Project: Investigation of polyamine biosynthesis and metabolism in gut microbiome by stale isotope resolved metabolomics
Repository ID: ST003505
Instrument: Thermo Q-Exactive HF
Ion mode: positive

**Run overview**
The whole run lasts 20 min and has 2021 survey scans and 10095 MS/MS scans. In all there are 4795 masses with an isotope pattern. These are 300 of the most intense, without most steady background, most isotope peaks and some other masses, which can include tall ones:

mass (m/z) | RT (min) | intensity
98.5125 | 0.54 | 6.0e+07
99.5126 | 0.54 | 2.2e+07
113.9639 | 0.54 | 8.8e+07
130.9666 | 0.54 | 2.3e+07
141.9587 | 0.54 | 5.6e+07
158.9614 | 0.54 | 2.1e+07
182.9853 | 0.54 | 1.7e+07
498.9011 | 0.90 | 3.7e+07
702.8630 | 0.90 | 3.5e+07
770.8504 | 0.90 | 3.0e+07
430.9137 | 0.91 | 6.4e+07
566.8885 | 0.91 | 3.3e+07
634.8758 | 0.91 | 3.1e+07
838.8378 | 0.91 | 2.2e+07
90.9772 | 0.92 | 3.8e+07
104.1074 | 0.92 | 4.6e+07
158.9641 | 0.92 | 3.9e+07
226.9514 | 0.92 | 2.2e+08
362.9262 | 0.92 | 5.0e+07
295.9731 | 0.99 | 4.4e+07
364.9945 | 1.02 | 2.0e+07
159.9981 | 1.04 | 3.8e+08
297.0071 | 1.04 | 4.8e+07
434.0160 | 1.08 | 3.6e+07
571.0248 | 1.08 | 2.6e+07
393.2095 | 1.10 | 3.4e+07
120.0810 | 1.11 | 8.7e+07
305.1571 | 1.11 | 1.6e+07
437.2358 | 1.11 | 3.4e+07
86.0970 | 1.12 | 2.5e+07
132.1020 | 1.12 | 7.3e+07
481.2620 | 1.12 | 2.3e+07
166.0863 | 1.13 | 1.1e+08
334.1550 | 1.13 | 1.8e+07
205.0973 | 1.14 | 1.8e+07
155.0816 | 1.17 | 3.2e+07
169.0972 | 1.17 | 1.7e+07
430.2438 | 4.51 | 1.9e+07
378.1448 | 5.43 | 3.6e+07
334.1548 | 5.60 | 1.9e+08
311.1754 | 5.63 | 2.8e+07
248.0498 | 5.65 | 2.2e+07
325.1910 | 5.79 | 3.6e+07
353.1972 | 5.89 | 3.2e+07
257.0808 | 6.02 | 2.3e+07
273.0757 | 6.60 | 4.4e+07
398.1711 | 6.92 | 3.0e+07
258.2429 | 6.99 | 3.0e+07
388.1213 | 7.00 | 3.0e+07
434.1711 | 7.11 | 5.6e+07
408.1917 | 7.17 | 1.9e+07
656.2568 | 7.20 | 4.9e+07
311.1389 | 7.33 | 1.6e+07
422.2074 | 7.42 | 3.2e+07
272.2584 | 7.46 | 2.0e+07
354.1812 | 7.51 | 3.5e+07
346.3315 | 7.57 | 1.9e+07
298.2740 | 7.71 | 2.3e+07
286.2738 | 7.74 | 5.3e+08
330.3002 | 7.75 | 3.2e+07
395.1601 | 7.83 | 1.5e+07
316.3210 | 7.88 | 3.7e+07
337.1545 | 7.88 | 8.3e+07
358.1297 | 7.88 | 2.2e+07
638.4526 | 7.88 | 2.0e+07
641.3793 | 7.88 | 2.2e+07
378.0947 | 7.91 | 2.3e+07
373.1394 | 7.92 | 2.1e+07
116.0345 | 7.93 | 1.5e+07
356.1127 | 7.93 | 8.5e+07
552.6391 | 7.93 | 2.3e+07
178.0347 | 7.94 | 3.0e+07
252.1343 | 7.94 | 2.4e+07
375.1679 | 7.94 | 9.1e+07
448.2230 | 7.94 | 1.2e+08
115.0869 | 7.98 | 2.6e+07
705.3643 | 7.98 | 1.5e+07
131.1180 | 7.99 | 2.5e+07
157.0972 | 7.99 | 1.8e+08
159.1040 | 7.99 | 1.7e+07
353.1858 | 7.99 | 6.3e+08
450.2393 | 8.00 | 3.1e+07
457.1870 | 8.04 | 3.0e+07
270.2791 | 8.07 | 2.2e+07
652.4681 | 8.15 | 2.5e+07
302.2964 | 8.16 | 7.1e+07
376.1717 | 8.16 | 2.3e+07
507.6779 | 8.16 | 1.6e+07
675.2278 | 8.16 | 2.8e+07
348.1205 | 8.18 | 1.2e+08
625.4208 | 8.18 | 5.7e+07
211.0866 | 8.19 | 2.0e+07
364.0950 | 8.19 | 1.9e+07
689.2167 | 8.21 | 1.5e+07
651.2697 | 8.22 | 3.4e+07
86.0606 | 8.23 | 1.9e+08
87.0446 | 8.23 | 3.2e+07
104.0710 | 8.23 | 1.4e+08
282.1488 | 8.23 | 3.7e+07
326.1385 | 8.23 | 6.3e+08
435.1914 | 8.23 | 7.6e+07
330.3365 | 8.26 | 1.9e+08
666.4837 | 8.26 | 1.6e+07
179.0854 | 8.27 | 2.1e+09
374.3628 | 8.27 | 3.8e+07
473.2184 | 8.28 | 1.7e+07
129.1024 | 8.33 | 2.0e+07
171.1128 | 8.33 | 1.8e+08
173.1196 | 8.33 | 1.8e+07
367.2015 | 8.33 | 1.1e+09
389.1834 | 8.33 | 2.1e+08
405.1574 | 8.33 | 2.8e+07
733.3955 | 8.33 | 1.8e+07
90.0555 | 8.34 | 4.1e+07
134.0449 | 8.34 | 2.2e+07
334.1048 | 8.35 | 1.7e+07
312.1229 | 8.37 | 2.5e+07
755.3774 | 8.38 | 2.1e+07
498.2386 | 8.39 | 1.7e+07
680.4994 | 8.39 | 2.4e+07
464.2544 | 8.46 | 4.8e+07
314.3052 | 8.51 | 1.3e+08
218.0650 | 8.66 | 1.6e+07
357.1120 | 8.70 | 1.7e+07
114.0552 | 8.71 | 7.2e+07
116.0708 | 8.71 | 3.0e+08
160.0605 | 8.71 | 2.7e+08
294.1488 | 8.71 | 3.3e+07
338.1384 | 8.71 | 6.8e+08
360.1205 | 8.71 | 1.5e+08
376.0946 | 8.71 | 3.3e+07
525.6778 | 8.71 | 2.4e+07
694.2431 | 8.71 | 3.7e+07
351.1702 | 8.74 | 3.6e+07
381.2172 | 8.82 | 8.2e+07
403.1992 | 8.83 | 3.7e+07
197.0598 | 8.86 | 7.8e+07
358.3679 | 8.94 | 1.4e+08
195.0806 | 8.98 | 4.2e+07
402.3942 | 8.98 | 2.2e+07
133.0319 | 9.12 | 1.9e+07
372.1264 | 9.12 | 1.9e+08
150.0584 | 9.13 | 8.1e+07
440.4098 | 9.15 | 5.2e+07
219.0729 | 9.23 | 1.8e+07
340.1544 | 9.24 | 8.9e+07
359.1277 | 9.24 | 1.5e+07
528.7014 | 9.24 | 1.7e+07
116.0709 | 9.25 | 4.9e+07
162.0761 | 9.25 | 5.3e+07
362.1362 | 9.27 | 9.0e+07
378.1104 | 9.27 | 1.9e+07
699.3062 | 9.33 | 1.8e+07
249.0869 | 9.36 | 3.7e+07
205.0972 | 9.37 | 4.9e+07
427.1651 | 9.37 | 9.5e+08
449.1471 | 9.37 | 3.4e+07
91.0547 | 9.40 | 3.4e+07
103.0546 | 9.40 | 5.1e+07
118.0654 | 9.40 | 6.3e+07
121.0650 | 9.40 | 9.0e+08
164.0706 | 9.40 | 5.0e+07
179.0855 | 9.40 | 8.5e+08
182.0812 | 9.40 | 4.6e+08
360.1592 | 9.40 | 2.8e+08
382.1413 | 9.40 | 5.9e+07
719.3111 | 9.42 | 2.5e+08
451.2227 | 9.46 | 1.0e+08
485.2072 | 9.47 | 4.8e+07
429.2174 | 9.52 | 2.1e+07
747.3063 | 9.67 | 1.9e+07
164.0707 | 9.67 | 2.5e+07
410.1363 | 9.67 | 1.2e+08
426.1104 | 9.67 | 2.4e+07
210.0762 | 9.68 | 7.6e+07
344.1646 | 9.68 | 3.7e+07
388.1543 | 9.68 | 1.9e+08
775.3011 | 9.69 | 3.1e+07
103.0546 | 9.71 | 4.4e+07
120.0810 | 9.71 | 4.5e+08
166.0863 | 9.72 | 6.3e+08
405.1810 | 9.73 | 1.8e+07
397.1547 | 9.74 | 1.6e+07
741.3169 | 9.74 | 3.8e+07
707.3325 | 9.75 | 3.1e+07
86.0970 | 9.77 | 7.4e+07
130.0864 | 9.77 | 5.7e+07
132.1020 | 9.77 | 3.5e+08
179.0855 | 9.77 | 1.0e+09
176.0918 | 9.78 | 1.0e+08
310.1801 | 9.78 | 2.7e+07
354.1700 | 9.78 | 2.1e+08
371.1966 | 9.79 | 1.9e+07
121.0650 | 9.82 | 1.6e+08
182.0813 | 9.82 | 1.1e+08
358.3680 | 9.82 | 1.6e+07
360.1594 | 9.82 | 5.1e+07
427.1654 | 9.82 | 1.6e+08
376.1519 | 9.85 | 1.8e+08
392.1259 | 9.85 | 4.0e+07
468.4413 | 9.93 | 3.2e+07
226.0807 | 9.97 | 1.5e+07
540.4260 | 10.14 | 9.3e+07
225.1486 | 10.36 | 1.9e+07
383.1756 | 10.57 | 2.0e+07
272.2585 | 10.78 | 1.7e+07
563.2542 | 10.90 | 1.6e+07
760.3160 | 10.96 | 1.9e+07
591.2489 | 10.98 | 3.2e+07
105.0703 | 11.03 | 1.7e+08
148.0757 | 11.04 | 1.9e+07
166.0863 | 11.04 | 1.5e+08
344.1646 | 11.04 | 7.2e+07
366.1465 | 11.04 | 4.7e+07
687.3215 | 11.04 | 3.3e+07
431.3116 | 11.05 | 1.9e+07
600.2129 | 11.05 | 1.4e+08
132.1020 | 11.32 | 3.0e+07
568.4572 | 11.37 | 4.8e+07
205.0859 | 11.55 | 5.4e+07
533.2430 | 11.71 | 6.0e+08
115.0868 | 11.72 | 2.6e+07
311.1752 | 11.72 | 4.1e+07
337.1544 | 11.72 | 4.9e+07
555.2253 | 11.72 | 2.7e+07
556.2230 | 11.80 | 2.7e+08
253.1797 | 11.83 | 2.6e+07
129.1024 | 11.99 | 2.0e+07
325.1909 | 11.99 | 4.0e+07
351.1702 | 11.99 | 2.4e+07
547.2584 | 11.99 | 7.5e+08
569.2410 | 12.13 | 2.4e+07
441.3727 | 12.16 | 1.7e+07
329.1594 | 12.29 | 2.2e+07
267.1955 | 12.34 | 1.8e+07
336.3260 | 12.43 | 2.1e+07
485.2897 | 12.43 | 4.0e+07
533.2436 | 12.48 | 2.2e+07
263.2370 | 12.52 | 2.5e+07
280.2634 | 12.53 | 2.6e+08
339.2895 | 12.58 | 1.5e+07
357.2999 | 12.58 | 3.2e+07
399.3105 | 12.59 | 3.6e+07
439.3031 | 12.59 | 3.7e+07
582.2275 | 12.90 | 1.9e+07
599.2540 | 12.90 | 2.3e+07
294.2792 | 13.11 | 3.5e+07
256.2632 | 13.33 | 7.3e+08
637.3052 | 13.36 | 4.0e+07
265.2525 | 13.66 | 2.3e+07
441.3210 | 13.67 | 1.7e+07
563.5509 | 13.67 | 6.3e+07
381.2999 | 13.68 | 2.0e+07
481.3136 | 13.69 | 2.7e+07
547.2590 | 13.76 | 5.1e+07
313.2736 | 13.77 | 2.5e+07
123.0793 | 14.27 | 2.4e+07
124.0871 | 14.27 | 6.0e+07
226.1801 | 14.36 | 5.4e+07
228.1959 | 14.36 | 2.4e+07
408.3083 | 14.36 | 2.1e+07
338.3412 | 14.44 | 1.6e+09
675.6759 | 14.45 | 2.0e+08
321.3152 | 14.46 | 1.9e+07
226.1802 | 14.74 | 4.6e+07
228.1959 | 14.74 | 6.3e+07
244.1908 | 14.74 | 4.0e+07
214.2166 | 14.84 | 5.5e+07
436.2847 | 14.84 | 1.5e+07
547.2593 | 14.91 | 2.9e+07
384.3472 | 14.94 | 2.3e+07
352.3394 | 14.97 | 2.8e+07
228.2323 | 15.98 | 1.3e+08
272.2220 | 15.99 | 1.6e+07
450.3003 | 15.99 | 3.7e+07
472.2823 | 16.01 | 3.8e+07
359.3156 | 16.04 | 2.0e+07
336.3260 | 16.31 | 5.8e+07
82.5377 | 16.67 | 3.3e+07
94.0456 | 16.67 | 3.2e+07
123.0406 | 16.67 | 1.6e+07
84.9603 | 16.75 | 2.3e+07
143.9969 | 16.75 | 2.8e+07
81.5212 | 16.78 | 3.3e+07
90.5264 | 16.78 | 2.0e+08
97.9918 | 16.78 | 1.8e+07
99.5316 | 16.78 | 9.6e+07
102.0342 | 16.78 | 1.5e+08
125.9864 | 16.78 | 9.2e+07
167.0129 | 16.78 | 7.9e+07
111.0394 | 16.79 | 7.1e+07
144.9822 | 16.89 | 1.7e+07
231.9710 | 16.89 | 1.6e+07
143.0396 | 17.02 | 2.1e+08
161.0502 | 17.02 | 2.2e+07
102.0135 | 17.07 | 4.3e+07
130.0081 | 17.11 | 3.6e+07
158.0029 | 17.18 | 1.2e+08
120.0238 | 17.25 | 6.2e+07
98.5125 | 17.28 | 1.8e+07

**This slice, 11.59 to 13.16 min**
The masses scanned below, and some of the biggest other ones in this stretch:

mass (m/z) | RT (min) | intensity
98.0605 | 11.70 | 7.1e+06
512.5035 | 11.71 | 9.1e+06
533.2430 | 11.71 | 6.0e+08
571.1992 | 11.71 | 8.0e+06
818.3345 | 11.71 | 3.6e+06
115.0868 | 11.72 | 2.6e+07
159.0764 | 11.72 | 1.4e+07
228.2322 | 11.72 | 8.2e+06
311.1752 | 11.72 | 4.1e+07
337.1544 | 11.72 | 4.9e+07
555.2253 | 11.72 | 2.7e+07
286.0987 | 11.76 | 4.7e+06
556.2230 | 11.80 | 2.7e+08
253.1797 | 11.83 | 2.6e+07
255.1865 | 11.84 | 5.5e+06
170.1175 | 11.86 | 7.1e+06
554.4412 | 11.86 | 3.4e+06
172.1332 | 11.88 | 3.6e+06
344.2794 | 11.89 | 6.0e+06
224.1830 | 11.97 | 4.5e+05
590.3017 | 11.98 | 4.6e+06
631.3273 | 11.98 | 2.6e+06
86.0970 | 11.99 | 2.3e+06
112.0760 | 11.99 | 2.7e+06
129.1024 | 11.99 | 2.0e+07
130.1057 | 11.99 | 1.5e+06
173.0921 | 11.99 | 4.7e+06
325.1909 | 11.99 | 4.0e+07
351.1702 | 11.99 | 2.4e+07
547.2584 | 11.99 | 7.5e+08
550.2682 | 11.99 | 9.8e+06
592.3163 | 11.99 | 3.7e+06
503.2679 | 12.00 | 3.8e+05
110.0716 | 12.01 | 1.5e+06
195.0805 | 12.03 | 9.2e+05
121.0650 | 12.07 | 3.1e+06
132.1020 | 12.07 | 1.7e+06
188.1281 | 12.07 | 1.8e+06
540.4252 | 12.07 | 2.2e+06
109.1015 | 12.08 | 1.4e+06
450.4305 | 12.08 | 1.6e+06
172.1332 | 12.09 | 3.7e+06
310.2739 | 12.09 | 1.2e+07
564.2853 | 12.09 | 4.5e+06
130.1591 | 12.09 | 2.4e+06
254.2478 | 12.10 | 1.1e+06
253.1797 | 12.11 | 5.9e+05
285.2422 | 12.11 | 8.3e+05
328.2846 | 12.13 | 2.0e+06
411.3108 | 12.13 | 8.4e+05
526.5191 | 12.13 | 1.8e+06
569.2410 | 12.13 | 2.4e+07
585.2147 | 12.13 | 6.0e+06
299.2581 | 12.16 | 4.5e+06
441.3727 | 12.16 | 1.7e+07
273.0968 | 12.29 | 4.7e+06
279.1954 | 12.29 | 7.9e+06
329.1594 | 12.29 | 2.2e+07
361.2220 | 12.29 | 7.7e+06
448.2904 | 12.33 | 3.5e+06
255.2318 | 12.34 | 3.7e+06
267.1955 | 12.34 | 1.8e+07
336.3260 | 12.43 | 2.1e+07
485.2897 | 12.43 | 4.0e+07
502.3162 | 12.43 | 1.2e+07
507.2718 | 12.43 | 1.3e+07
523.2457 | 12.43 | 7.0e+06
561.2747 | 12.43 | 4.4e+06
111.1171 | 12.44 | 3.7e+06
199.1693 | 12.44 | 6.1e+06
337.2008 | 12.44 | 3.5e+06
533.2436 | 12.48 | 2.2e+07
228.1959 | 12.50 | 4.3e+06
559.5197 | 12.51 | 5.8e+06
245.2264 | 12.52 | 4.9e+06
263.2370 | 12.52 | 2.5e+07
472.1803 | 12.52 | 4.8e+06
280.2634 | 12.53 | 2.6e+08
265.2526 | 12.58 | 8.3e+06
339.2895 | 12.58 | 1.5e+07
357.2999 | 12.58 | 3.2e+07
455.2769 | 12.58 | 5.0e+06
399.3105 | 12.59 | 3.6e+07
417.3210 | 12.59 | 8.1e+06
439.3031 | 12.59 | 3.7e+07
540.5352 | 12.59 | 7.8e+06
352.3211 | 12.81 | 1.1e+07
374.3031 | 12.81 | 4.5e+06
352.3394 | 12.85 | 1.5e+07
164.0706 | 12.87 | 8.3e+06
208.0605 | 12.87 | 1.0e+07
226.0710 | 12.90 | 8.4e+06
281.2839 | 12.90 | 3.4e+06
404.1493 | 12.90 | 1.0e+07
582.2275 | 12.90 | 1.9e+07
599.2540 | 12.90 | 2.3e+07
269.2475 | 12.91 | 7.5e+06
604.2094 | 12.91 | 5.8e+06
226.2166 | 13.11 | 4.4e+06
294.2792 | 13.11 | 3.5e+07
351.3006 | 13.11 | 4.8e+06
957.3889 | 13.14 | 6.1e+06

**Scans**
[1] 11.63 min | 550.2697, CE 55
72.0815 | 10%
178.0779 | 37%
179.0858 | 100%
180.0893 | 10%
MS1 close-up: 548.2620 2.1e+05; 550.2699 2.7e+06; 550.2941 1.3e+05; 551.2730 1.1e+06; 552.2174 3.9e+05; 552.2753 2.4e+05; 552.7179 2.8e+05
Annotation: The ion is C34H36N3O4+. This ion alone may not settle the call. (p = 0.91).
Peak assignments: 179.0858: C14H11+; 178.0779: C14H10+•; 72.0815: C4H10N+

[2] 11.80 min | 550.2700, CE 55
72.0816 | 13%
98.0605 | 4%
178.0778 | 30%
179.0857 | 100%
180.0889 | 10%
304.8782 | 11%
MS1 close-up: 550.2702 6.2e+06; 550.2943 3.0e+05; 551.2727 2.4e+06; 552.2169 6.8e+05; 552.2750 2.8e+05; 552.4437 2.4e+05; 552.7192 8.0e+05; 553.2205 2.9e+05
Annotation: The ion is C34H36N3O4+. This ion alone may not settle the call. (p = 0.91).
Peak assignments: 179.0857: C14H11+; 178.0778: C14H10+•; 98.0605: C5H8NO+; 72.0816: C4H10N+

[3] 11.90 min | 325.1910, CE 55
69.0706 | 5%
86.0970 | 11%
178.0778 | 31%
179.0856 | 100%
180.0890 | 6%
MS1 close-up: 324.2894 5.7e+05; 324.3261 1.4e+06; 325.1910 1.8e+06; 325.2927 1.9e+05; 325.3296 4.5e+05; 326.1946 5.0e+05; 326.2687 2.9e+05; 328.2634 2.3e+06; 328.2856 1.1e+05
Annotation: The ion is C20H25N2O2+. (p = 1.00). Likely class: Fluorenes.
Peak assignments: 179.0856: C14H11+; 178.0778: C14H10+•; 86.0970: C5H12N+; 69.0706: C5H9+

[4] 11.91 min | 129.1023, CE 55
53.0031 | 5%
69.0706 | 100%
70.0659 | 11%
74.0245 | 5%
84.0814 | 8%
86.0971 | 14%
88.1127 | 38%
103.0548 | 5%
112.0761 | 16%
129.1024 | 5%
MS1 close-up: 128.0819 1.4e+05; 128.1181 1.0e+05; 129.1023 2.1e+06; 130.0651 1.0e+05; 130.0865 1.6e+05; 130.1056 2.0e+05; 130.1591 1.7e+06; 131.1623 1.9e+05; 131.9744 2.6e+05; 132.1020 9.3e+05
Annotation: The ion is C6H13N2O+. (p = 1.00).
Chance of each structure for C6H12N2O [M+H]+: 5-isocyanatopentan-1-amine, NCCCCCN=C=O (34%); piperidine-1-carboxamide, NC(=O)N1CCCCC1 (5%); 1,3-diazocan-2-one, O=C1NCCCCCN1 (4%); none of these (57%)
Peak assignments: 129.1024: C6H13N2O+ (precursor); 112.0761: C6H10NO+ (NH3 lost); 86.0971: C5H12N+ (HNCO lost); 84.0814: C5H10N+ (CH3NO lost); 70.0659: C4H8N+ (C2H5NO lost); 69.0706: C5H9+ (CH4N2O lost); 53.0031: C3HO+

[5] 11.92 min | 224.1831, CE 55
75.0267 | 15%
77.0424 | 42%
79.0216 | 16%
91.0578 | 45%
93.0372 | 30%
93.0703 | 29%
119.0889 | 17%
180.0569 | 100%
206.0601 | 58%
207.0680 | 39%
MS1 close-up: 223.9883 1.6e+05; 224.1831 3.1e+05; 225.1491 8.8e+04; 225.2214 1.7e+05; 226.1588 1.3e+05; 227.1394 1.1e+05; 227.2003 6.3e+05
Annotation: No confident match or formula.

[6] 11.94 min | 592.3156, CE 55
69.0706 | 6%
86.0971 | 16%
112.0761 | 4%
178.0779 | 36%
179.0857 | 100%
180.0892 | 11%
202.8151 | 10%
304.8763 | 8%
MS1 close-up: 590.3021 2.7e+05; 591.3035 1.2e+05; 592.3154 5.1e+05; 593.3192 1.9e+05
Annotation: Fragments with one fitting formula: 86.0971 C5H12N+, 69.0706 C5H9+.

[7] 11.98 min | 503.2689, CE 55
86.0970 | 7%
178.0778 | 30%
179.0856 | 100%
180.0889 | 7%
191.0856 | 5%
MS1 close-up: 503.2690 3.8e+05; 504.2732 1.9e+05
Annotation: Fragments with one fitting formula: 86.0970 C5H12N+. Ranked ion formulas (unconfirmed): C26H39N4O4S+ 0.11.

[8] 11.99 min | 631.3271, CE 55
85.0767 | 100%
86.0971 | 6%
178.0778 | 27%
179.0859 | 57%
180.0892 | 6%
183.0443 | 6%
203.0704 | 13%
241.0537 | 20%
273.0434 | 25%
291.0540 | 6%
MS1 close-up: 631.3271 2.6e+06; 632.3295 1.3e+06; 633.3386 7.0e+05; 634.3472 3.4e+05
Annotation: Fragments with one fitting formula: 86.0971 C5H12N+, 85.0767 C4H9N2+.

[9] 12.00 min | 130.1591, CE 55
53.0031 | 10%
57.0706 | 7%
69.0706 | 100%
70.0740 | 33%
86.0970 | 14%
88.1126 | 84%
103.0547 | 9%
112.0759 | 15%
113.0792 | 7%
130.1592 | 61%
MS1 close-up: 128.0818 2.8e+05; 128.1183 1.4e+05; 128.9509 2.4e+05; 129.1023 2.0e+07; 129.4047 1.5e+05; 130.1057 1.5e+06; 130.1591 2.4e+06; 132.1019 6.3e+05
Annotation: The ion is C8H20N+. (p = 1.00). Likely class: Organonitrogen compounds.
Peak assignments: 130.1592: C8H20N+ (precursor); 88.1126: C5H14N+ (C3H6 lost); 86.0970: C5H12N+ (C3H8 lost); 69.0706: C5H9+; 57.0706: C4H9+ (C4H11N lost)

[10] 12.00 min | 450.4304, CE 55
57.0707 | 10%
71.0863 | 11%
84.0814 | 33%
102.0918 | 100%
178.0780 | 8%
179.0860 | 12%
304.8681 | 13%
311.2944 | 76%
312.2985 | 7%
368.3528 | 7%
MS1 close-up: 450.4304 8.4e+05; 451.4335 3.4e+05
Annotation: Best ion formula, uncertain: C29H56NO2+. This ion alone may not settle the call. (p = 0.56).
Peak assignments: 102.0918: C5H12NO+; 84.0814: C5H10N+; 71.0863: C5H11+; 57.0707: C4H9+

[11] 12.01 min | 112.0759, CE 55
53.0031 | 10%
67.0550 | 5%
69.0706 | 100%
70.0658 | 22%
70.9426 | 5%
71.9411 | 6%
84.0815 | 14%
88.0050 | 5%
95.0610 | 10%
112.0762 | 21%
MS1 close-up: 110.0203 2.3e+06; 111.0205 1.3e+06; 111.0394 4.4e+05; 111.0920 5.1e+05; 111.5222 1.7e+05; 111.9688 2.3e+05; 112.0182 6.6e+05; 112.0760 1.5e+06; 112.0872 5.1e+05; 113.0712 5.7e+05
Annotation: Elutes with scan 4, which has this ion among its fragments, so it may be a piece broken off in the ion source. Without that clue: Likely formula C6H9NO ([M+H]+, ion C6H10NO+). (p = 0.73) The spectrum may be mixed.
Peak assignments: 112.0762: C6H10NO+ (precursor); 84.0815: C5H10N+ (CO lost); 70.0658: C4H8N+ (C2H2O lost); 69.0706: C5H9+ (HNCO lost); 67.0550: C5H7+ (CH3NO lost); 53.0031: C3HO+ (C3H9N lost)

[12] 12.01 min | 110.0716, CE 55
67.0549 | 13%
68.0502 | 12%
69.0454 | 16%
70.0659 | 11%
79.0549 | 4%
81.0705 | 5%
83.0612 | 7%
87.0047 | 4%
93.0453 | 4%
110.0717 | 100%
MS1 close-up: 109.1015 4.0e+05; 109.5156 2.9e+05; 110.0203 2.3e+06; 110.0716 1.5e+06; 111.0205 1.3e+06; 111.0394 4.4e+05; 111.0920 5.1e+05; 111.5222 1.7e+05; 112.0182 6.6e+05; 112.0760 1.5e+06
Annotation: The ion is C5H8N3+. (p = 1.00).
Peak assignments: 110.0717: C5H8N3+ (precursor); 93.0453: C5H5N2+ (NH3 lost); 83.0612: C4H7N2+ (HCN lost); 70.0659: C4H8N+ (CN2 lost); 69.0454: C3H5N2+ (C2H3N lost); 68.0502: C4H6N+ (CH2N2 lost)

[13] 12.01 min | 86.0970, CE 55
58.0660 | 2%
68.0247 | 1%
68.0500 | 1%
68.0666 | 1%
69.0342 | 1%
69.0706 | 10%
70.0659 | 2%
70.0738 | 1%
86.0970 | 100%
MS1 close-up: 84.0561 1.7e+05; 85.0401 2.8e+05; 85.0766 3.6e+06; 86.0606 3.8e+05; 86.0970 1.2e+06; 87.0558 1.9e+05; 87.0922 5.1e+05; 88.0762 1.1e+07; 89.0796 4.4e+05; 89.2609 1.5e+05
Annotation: Losses from the precursor: NH3 to 69.0706, C2H4 to 58.0660. Fragments with one fitting formula: 70.0659 C4H8N+, 69.0706 C5H9+.

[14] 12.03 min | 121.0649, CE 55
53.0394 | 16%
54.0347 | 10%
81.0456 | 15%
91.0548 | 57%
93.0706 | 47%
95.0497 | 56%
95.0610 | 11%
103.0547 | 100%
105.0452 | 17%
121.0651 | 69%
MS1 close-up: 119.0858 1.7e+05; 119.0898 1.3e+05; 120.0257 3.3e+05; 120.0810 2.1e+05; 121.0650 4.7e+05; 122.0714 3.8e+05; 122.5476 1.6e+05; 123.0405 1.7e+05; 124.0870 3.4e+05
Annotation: The ion is C8H9O+. Possibly formed in the source. (p = 1.00).
Peak assignments: 121.0651: C8H9O+ (precursor); 103.0547: C8H7+ (H2O lost); 95.0497: C6H7O+ (C2H2 lost); 93.0706: C7H9+ (CO lost); 91.0548: C7H7+ (CH2O lost); 53.0394: C4H5+ (C4H4O lost)

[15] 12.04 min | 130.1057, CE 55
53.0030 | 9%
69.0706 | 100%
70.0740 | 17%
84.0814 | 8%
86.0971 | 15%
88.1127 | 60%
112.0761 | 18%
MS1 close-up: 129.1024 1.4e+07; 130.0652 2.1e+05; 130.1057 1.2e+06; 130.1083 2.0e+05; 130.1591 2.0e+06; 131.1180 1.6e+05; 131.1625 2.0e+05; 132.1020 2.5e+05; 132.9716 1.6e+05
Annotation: Likely formula C6H12N2O ([M+H]+, ion C6H13N2O+). What was isolated is the M+1 isotope of that ion. (p = 0.81) The spectrum may be mixed.

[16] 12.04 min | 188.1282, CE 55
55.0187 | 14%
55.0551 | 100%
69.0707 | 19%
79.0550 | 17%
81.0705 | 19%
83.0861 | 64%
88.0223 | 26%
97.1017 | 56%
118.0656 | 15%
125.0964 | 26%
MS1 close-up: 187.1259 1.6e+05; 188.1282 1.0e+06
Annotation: Likely formula C9H17NO3 ([M+H]+, ion C9H18NO3+). (p = 0.89).
Peak assignments: 125.0964: C8H13O+ (CH5NO2 lost); 118.0656: C8H8N+; 97.1017: C7H13+ (C2H5NO3 lost); 83.0861: C6H11+; 81.0705: C6H9+; 79.0550: C6H7+; 69.0707: C5H9+; 55.0551: C4H7+; 55.0187: C3H3O+

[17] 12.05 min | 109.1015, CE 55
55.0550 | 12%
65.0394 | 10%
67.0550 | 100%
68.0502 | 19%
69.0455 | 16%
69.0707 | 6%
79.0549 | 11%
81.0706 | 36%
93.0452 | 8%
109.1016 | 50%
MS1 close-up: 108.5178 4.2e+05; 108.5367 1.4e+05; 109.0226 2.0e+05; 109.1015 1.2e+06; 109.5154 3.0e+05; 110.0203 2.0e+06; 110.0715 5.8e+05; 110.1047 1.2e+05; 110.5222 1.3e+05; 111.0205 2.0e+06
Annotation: The ion is C8H13+. (p = 0.98).
Peak assignments: 109.1016: C8H13+ (precursor); 81.0706: C6H9+ (C2H4 lost); 79.0549: C6H7+ (C2H6 lost); 69.0707: C5H9+ (C3H4 lost); 67.0550: C5H7+ (C3H6 lost); 65.0394: C5H5+ (C3H8 lost); 55.0550: C4H7+ (C4H6 lost)

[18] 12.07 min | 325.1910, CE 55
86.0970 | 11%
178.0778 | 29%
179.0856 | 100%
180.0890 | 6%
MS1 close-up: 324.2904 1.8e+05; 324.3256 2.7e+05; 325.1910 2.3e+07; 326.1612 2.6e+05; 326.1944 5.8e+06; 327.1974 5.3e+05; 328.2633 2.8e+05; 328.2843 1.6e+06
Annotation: The ion is C20H25N2O2+. (p = 1.00). Likely class: Fluorenes.
Peak assignments: 179.0856: C14H11+; 178.0778: C14H10+•; 86.0970: C5H12N+

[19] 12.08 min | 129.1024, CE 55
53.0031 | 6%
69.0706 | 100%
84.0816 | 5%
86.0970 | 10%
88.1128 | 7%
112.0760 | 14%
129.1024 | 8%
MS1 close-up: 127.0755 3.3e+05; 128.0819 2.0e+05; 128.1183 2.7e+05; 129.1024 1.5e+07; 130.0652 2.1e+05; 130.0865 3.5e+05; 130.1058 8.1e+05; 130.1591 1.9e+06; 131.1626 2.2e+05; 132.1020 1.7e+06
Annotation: Elutes with scan 11, and together they fit one molecule, C6H9NO, as [M+H]+ there and [M+NH4]+ here. So this ion is probably C6H13N2O+.
Peak assignments: 129.1024: C6H13N2O+ (precursor); 112.0760: C6H10NO+ (NH3 lost); 86.0970: C5H12N+ (HNCO lost); 84.0816: C5H10N+ (CH3NO lost); 69.0706: C5H9+ (CH4N2O lost); 53.0031: C3HO+

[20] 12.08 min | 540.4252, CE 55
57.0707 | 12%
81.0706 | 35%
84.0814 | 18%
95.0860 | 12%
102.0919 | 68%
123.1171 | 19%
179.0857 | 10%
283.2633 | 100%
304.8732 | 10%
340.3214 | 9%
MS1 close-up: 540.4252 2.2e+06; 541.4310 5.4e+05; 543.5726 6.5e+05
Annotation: Likely formula C31H57NO6 ([M+H]+, ion C31H58NO6+). (p = 0.79).
Chance of each structure for C31H57NO6 [M+H]+: CCCCCCCCCCCCCCCC(=O)OCCN1C(C)(C)CC(OC(=O)CCC(=O)O)CC1(C)C (in silico) (18%); none of these (82%)
Peak assignments: 179.0857: C14H11+; 123.1171: C9H15+; 102.0919: C5H12NO+; 95.0860: C7H11+; 84.0814: C5H10N+; 81.0706: C6H9+; 57.0707: C4H9+

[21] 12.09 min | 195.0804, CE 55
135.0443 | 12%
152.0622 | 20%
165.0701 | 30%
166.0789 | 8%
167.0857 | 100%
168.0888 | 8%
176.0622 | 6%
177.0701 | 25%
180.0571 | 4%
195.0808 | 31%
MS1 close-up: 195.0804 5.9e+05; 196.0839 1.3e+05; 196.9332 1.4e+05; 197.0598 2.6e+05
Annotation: The ion is C14H11O+. (p = 1.00).
Peak assignments: 195.0808: C14H11O+ (precursor); 177.0701: C14H9+ (H2O lost); 167.0857: C13H11+ (CO lost); 165.0701: C13H9+ (CH2O lost); 152.0622: C12H8+•

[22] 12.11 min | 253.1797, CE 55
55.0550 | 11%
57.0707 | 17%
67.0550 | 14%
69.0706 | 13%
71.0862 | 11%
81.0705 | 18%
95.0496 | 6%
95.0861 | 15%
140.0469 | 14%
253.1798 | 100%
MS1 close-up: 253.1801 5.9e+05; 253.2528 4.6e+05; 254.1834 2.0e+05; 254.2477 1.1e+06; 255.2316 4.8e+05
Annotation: The ion is C15H25O3+. (p = 1.00).
Peak assignments: 253.1798: C15H25O3+ (precursor); 140.0469: C7H8O3+•; 95.0861: C7H11+; 95.0496: C6H7O+; 81.0705: C6H9+; 71.0862: C5H11+; 69.0706: C5H9+; 67.0550: C5H7+; 57.0707: C4H9+; 55.0550: C4H7+

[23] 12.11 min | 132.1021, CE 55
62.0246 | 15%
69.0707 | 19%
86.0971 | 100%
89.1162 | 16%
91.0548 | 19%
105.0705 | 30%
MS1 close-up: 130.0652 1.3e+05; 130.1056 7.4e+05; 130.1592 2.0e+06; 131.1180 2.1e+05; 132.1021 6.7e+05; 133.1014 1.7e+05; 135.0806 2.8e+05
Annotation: Likely formula C6H13NO2 ([M+H]+, ion C6H14NO2+). (p = 0.97).
Chance of each structure for C6H13NO2 [M+H]+: Leucine, CC(C)CC(N)C(=O)O (15%); Isoleucine, CCC(C)C(N)C(=O)O (4%); Norleucine, CCCCC(N)C(=O)O (4%); none of these (77%)
Peak assignments: 86.0971: C5H12N+ (CH2O2 lost); 69.0707: C5H9+ (CH5NO2 lost); 62.0246: CH4NO2+ (C5H10 lost)

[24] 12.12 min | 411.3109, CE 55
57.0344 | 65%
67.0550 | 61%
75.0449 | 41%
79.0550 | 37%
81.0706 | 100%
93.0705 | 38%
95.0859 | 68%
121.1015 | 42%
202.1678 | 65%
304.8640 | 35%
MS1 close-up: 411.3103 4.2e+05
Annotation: Best ion formula, uncertain: C24H43O5+.
Peak assignments: 121.1015: C9H13+; 95.0859: C7H11+; 93.0705: C7H9+; 81.0706: C6H9+; 79.0550: C6H7+; 75.0449: C3H7O2+; 67.0550: C5H7+; 57.0344: C3H5O+

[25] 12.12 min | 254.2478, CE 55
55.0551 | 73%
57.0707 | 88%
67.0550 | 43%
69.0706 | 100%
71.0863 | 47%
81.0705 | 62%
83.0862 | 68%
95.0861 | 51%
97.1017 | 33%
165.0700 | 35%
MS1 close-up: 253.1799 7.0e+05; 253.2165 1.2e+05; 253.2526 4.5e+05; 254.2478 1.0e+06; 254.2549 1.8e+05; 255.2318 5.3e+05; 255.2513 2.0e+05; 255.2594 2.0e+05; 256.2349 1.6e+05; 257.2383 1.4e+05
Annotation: Tentatively the lipid FA 16:1 amide (C16H31NO, [M+H]+). (p = 0.65).
Peak assignments: 97.1017: C7H13+; 95.0861: C7H11+; 83.0862: C6H11+; 81.0705: C6H9+; 71.0863: C5H11+; 69.0706: C5H9+; 67.0550: C5H7+; 57.0707: C4H9+; 55.0551: C4H7+

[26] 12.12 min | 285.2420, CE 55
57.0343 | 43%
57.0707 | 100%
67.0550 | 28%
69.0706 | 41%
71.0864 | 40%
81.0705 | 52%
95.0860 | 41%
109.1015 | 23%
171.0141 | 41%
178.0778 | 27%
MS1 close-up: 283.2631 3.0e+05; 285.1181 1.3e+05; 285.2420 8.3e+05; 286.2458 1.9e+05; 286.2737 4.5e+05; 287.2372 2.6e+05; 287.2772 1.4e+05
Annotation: Tentatively the lipid MG 14:0 (C17H34O4, [M+H-H2O]+). (p = 0.62).
Peak assignments: 109.1015: C8H13+; 95.0860: C7H11+; 81.0705: C6H9+; 71.0864: C5H11+; 69.0706: C5H9+; 67.0550: C5H7+; 57.0707: C4H9+; 57.0343: C3H5O+

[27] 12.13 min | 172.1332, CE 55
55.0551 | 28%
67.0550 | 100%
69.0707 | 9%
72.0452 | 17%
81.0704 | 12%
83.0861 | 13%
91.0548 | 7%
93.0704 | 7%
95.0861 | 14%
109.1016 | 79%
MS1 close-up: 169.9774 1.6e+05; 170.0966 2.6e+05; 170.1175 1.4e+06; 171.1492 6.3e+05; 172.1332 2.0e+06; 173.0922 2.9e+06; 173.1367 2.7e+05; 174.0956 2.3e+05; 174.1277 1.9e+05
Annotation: The ion is C9H18NO2+. (p = 0.99).
Chance of each structure for C9H17NO2 [M+H]+: 9-oxononanamide, NC(=O)CCCCCCCC=O (12%); gabapentin, NCC1(CC(=O)O)CCCCC1 (4%); none of these (84%)
Peak assignments: 109.1016: C8H13+ (CH5NO2 lost); 95.0861: C7H11+ (C2H7NO2 lost); 93.0704: C7H9+; 91.0548: C7H7+; 83.0861: C6H11+ (C3H7NO2 lost); 81.0704: C6H9+ (C3H9NO2 lost); 72.0452: C3H6NO+; 69.0707: C5H9+; 67.0550: C5H7+; 55.0551: C4H7+

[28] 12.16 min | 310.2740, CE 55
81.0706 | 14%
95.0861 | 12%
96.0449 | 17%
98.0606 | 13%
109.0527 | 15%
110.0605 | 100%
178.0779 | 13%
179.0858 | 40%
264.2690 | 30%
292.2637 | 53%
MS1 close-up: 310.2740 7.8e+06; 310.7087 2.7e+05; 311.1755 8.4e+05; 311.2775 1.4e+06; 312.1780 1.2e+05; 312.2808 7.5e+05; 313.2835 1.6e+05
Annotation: The ion is C19H36NO2+. (p = 0.98).
Peak assignments: 264.2690: C18H34N+ (CH2O2 lost); 110.0605: C6H8NO+; 109.0527: C6H7NO+•; 98.0606: C5H8NO+; 96.0449: C5H6NO+; 95.0861: C7H11+; 81.0706: C6H9+

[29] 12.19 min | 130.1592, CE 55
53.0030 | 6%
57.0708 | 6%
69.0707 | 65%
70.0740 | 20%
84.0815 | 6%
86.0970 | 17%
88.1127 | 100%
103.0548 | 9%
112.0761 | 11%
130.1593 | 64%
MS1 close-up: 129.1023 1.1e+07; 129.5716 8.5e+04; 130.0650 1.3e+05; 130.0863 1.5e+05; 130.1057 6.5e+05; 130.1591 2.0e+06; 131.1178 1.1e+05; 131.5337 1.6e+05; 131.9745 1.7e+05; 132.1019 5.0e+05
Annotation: The ion is C8H20N+. (p = 1.00). Likely class: Organonitrogen compounds.
Peak assignments: 130.1593: C8H20N+ (precursor); 88.1127: C5H14N+ (C3H6 lost); 86.0970: C5H12N+ (C3H8 lost); 69.0707: C5H9+; 57.0708: C4H9+ (C4H11N lost)

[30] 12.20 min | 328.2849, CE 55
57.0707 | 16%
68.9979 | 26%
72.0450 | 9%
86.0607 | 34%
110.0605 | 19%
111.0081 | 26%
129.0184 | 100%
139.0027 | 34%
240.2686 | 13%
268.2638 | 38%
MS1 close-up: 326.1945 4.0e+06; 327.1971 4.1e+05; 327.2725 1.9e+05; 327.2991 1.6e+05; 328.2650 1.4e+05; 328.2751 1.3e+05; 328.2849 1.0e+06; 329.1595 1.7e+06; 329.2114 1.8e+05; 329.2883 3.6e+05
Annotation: Best ion formula, uncertain: C19H38NO3+. This ion alone may not settle the call.

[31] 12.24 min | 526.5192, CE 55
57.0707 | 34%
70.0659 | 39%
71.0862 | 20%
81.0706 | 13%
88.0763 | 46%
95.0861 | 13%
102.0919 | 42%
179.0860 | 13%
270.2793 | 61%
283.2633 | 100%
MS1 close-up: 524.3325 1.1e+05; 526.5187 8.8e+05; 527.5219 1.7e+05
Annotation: The ion is C33H68NO3+. (p = 0.98).
Peak assignments: 95.0861: C7H11+; 81.0706: C6H9+; 71.0862: C5H11+; 57.0707: C4H9+

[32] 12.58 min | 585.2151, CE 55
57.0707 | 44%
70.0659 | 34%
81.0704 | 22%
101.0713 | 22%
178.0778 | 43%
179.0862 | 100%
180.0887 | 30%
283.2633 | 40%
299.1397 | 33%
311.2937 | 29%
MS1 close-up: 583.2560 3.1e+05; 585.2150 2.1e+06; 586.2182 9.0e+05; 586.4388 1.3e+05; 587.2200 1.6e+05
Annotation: Likely formula C35H34N2O4 ([M+K]+, ion C35H34KN2O4+). This ion alone may not settle the call. (p = 0.81).
Peak assignments: 299.1397: C17H19N2O3+; 179.0862: C14H11+; 178.0778: C14H10+•; 101.0713: C4H9N2O+; 81.0704: C6H9+; 70.0659: C4H8N+; 57.0707: C4H9+

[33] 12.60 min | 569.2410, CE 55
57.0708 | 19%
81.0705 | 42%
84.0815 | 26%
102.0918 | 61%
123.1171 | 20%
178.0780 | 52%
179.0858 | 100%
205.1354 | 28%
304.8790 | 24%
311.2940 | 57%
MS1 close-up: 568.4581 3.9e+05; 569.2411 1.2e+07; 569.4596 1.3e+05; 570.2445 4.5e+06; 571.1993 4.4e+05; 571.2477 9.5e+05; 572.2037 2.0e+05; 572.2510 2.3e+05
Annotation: Elutes with scan 32, and together they fit one molecule, C35H34N2O4, as [M+K]+ there and [M+Na]+ here. So this ion is probably C35H34N2NaO4+.
Peak assignments: 205.1354: C12H17N2O+; 179.0858: C14H11+; 178.0780: C14H10+•; 123.1171: C9H15+; 102.0918: C5H12NO+; 84.0815: C5H10N+; 81.0705: C6H9+; 57.0708: C4H9+

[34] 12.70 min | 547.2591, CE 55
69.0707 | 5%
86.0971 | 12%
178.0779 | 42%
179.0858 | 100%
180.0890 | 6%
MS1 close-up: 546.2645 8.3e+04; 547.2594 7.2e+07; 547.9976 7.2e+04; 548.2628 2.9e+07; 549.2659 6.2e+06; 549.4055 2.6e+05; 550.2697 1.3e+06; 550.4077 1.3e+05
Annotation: Best ion formula, uncertain: C35H35N2O4+. (p = 0.87).
Peak assignments: 179.0858: C14H11+; 178.0779: C14H10+•; 86.0971: C5H12N+; 69.0707: C5H9+

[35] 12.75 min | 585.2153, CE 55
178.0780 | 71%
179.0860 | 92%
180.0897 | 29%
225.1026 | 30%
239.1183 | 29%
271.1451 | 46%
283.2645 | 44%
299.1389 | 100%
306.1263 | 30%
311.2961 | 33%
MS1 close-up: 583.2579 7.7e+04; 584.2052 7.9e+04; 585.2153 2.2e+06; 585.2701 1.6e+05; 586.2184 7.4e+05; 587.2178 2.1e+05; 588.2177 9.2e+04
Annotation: Likely formula C35H34N2O4 ([M+K]+, ion C35H34KN2O4+). This ion alone may not settle the call. (p = 0.81).
Peak assignments: 306.1263: C18H21KNO+; 271.1451: C16H19N2O2+; 239.1183: C15H15N2O+; 225.1026: C14H13N2O+; 179.0860: C14H11+; 178.0780: C14H10+•

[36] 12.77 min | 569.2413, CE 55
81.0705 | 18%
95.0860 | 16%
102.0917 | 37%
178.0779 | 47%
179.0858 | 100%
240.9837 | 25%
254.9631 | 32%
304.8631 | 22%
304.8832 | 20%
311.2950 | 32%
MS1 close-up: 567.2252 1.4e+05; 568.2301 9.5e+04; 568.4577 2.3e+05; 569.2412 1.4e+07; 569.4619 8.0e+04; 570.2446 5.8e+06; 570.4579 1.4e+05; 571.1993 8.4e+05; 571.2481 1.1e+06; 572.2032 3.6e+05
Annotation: Elutes with scan 32, and the two masses fit one molecule, C35H34N2O4, as [M+K]+ there and [M+Na]+ here. That would make the ion C35H34N2NaO4+.

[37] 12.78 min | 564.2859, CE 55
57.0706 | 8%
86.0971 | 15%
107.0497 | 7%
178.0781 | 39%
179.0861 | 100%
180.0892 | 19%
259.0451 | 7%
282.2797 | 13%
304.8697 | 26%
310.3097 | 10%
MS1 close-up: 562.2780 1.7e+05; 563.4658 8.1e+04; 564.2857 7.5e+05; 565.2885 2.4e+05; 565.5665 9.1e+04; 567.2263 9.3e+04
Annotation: This mass peaks at the same time as that of scan 32, and together they fit one molecule, C35H34N2O4, as [M+K]+ there and [M+NH4]+ here. The ion is then C35H38N3O4+.
Peak assignments: 179.0861: C14H11+; 178.0781: C14H10+•; 107.0497: C7H7O+; 86.0971: C5H12N+; 57.0706: C4H9+

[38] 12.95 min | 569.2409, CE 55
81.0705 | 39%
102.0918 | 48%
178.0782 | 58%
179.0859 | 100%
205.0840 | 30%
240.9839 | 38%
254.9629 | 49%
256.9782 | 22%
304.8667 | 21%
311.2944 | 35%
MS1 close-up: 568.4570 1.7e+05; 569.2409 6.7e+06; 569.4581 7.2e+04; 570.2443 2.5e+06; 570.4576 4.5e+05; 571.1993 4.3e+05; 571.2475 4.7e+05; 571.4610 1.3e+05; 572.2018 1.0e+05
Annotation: This mass peaks at the same time as that of scan 32, and together they fit one molecule, C35H34N2O4, as [M+K]+ there and [M+Na]+ here. The ion is then C35H34N2NaO4+.
Peak assignments: 205.0840: C10H14NaO3+; 179.0859: C14H11+; 178.0782: C14H10+•; 102.0918: C5H12NO+; 81.0705: C6H9+

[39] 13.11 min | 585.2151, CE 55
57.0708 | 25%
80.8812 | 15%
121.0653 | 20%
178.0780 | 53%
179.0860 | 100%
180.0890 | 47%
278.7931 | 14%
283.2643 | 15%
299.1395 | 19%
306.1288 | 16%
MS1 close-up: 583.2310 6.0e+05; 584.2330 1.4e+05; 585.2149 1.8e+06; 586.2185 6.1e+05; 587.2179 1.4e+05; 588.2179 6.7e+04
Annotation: Likely formula C35H34N2O4 ([M+K]+, ion C35H34KN2O4+). This ion alone may not settle the call. (p = 0.80).
Peak assignments: 306.1288: C23H16N+; 299.1395: C17H19N2O3+; 179.0860: C14H11+; 178.0780: C14H10+•; 121.0653: C8H9O+; 57.0708: C4H9+

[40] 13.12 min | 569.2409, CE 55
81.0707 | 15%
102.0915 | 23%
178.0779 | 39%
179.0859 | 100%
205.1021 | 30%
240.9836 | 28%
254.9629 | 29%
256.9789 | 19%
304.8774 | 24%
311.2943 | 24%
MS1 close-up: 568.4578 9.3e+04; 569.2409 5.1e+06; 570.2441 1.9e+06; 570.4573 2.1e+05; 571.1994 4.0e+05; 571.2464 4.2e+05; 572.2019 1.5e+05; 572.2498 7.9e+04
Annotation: This mass peaks at the same time as that of scan 32, and together they fit one molecule, C35H34N2O4, as [M+K]+ there and [M+Na]+ here. The ion is then C35H34N2NaO4+.
Peak assignments: 205.1021: C16H13+; 179.0859: C14H11+; 178.0779: C14H10+•; 102.0915: C5H12NO+; 81.0707: C6H9+

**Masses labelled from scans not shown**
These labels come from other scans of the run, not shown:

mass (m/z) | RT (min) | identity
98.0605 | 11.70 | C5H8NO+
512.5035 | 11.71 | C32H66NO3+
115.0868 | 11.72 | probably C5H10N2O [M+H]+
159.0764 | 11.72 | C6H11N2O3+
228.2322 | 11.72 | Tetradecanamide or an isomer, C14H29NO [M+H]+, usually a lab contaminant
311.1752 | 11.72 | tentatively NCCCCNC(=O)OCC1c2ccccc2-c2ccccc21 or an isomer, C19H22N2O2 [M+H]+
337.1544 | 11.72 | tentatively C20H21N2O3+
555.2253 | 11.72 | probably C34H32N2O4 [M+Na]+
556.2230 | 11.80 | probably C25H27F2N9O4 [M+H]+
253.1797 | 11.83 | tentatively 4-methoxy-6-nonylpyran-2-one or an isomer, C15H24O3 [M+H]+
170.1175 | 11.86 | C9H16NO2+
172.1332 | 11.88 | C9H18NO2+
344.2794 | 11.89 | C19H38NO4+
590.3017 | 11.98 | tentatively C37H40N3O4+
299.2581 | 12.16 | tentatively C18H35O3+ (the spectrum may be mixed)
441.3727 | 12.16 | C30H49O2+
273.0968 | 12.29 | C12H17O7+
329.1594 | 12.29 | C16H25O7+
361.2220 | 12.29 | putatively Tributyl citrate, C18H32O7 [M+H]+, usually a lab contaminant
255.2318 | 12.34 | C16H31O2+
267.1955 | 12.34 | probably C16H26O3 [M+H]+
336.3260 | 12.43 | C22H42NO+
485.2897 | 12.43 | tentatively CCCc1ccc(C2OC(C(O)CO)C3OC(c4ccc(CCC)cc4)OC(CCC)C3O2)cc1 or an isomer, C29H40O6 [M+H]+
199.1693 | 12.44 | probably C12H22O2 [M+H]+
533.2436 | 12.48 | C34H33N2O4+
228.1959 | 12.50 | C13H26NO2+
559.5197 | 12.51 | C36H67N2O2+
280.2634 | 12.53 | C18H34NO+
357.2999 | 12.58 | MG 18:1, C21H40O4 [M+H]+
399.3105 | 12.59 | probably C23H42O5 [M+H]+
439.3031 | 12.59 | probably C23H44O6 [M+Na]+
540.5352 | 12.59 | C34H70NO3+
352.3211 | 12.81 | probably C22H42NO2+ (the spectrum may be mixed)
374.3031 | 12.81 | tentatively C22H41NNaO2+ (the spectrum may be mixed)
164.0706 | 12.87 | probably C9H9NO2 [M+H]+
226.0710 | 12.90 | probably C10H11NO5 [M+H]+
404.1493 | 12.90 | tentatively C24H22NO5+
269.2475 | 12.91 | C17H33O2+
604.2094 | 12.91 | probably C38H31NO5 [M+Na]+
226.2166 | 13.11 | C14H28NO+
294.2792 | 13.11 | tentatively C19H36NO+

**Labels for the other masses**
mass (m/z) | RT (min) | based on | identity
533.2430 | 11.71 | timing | probably [M+H]+ of the molecule that gives 555.2253 (C34H32N2O4)
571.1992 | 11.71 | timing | probably [M+K]+ of the molecule that gives 555.2253 (C34H32N2O4)
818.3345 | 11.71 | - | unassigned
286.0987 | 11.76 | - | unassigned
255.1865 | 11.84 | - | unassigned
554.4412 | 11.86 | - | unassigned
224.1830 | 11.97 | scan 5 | unassigned
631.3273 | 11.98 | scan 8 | unassigned
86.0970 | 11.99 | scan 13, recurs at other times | unassigned (perhaps background, or a peak's tail)
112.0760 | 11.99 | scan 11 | probably C6H9NO [M+H]+ (the spectrum may be mixed)
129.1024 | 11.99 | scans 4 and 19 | C6H13N2O+
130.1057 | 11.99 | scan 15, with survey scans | probably an isotope peak of 129.1024
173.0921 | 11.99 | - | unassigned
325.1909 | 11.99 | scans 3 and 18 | C20H25N2O2+
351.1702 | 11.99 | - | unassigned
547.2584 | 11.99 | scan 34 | tentatively C35H35N2O4+
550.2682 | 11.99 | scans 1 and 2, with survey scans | probably an isotope peak of 547.2584, and not the ion that its scan alone suggests
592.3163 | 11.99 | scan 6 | unassigned
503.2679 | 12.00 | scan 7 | unassigned
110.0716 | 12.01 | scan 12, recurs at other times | C5H8N3+ (perhaps background, or a peak's tail)
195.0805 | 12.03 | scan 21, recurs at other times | C14H11O+ (perhaps background, or a peak's tail)
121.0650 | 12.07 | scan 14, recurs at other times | C8H9O+ (perhaps background, or a peak's tail)
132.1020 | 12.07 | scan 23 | probably C6H13NO2 [M+H]+
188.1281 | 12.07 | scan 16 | probably C9H17NO3 [M+H]+
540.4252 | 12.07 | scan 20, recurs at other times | probably C31H57NO6 [M+H]+ (perhaps background, or a peak's tail)
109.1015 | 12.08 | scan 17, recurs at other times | C8H13+ (perhaps background, or a peak's tail)
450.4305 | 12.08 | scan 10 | tentatively C29H56NO2+
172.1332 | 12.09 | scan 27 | C9H18NO2+
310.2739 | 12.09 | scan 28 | C19H36NO2+
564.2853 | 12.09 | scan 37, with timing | probably [M+NH4]+ of the molecule that gives 569.2410 (C35H34N2O4)
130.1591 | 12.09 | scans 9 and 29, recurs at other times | C8H20N+ (perhaps background, or a peak's tail)
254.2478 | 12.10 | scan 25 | tentatively FA 16:1 amide, C16H31NO [M+H]+, usually a lab contaminant
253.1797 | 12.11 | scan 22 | C15H25O3+
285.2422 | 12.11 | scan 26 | tentatively MG 14:0, C17H34O4 [M+H-H2O]+
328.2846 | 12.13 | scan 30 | tentatively C19H38NO3+
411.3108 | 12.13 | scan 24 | tentatively C24H43O5+
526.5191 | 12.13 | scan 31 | C33H68NO3+
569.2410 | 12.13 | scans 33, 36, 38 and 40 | probably C35H34N2O4 [M+Na]+
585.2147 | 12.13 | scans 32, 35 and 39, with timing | probably [M+K]+ of the molecule that gives 569.2410 (C35H34N2O4)
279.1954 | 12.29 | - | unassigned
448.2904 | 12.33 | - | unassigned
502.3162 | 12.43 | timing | probably [M+NH4]+ of the molecule that gives 485.2897 (C29H40O6)
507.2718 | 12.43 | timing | probably [M+Na]+ of the molecule that gives 485.2897 (C29H40O6)
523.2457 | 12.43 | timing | probably [M+K]+ of the molecule that gives 485.2897 (C29H40O6)
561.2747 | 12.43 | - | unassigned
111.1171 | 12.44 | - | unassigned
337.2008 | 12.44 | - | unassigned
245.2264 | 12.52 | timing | probably [M+H-H2O]+ of the molecule that gives 280.2634 (C18H30O)
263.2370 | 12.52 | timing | probably [M+H]+ of the molecule that gives 280.2634 (C18H30O)
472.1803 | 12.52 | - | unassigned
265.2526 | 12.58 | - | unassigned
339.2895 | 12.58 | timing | probably [M+H-H2O]+ of the molecule that gives 357.2999 (MG 18:1)
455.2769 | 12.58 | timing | probably [M+K]+ of the molecule that gives 439.3031 (C23H44O6)
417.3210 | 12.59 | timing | probably [M+H]+ of the molecule that gives 439.3031 (C23H44O6)
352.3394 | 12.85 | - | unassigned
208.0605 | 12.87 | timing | probably [M+H-H2O]+ of the molecule that gives 226.0710 (C10H11NO5)
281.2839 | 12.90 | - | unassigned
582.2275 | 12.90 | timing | probably [M+H]+ of the molecule that gives 604.2094 (C38H31NO5)
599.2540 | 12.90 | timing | probably [M+NH4]+ of the molecule that gives 604.2094 (C38H31NO5)
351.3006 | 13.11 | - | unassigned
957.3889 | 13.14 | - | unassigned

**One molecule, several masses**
- At 11.72 min, 3 masses probably come from one molecule, C34H32N2O4: 555.2253 [M+Na]+, 533.2430 [M+H]+ and 571.1992 [M+K]+.
- At 12.13 min, 3 masses probably come from one molecule, C35H34N2O4: 569.2410 [M+Na]+, 564.2853 [M+NH4]+ and 585.2147 [M+K]+.
- At 12.43 min, 4 masses probably come from one molecule, tentatively CCCc1ccc(C2OC(C(O)CO)C3OC(c4ccc(CCC)cc4)OC(CCC)C3O2)cc1 or an isomer (C29H40O6): 485.2897 [M+H]+, 507.2718 [M+Na]+, 502.3162 [M+NH4]+ and 523.2457 [M+K]+.
- At 12.53 min, 3 masses probably come from one molecule, C18H30O: 280.2634 [M+NH4]+, 263.2370 [M+H]+ and 245.2264 [M+H-H2O]+.
- At 12.58 min, 2 masses probably come from one molecule, MG 18:1 (C21H40O4): 357.2999 [M+H]+ and 339.2895 [M+H-H2O]+.
- At 12.59 min, 3 masses probably come from one molecule, C23H44O6: 439.3031 [M+Na]+, 417.3210 [M+H]+ and 455.2769 [M+K]+.
- At 12.90 min, 2 masses probably come from one molecule, C10H11NO5: 226.0710 [M+H]+ and 208.0605 [M+H-H2O]+.
- At 12.91 min, 3 masses probably come from one molecule, C38H31NO5: 604.2094 [M+Na]+, 582.2275 [M+H]+ and 599.2540 [M+NH4]+.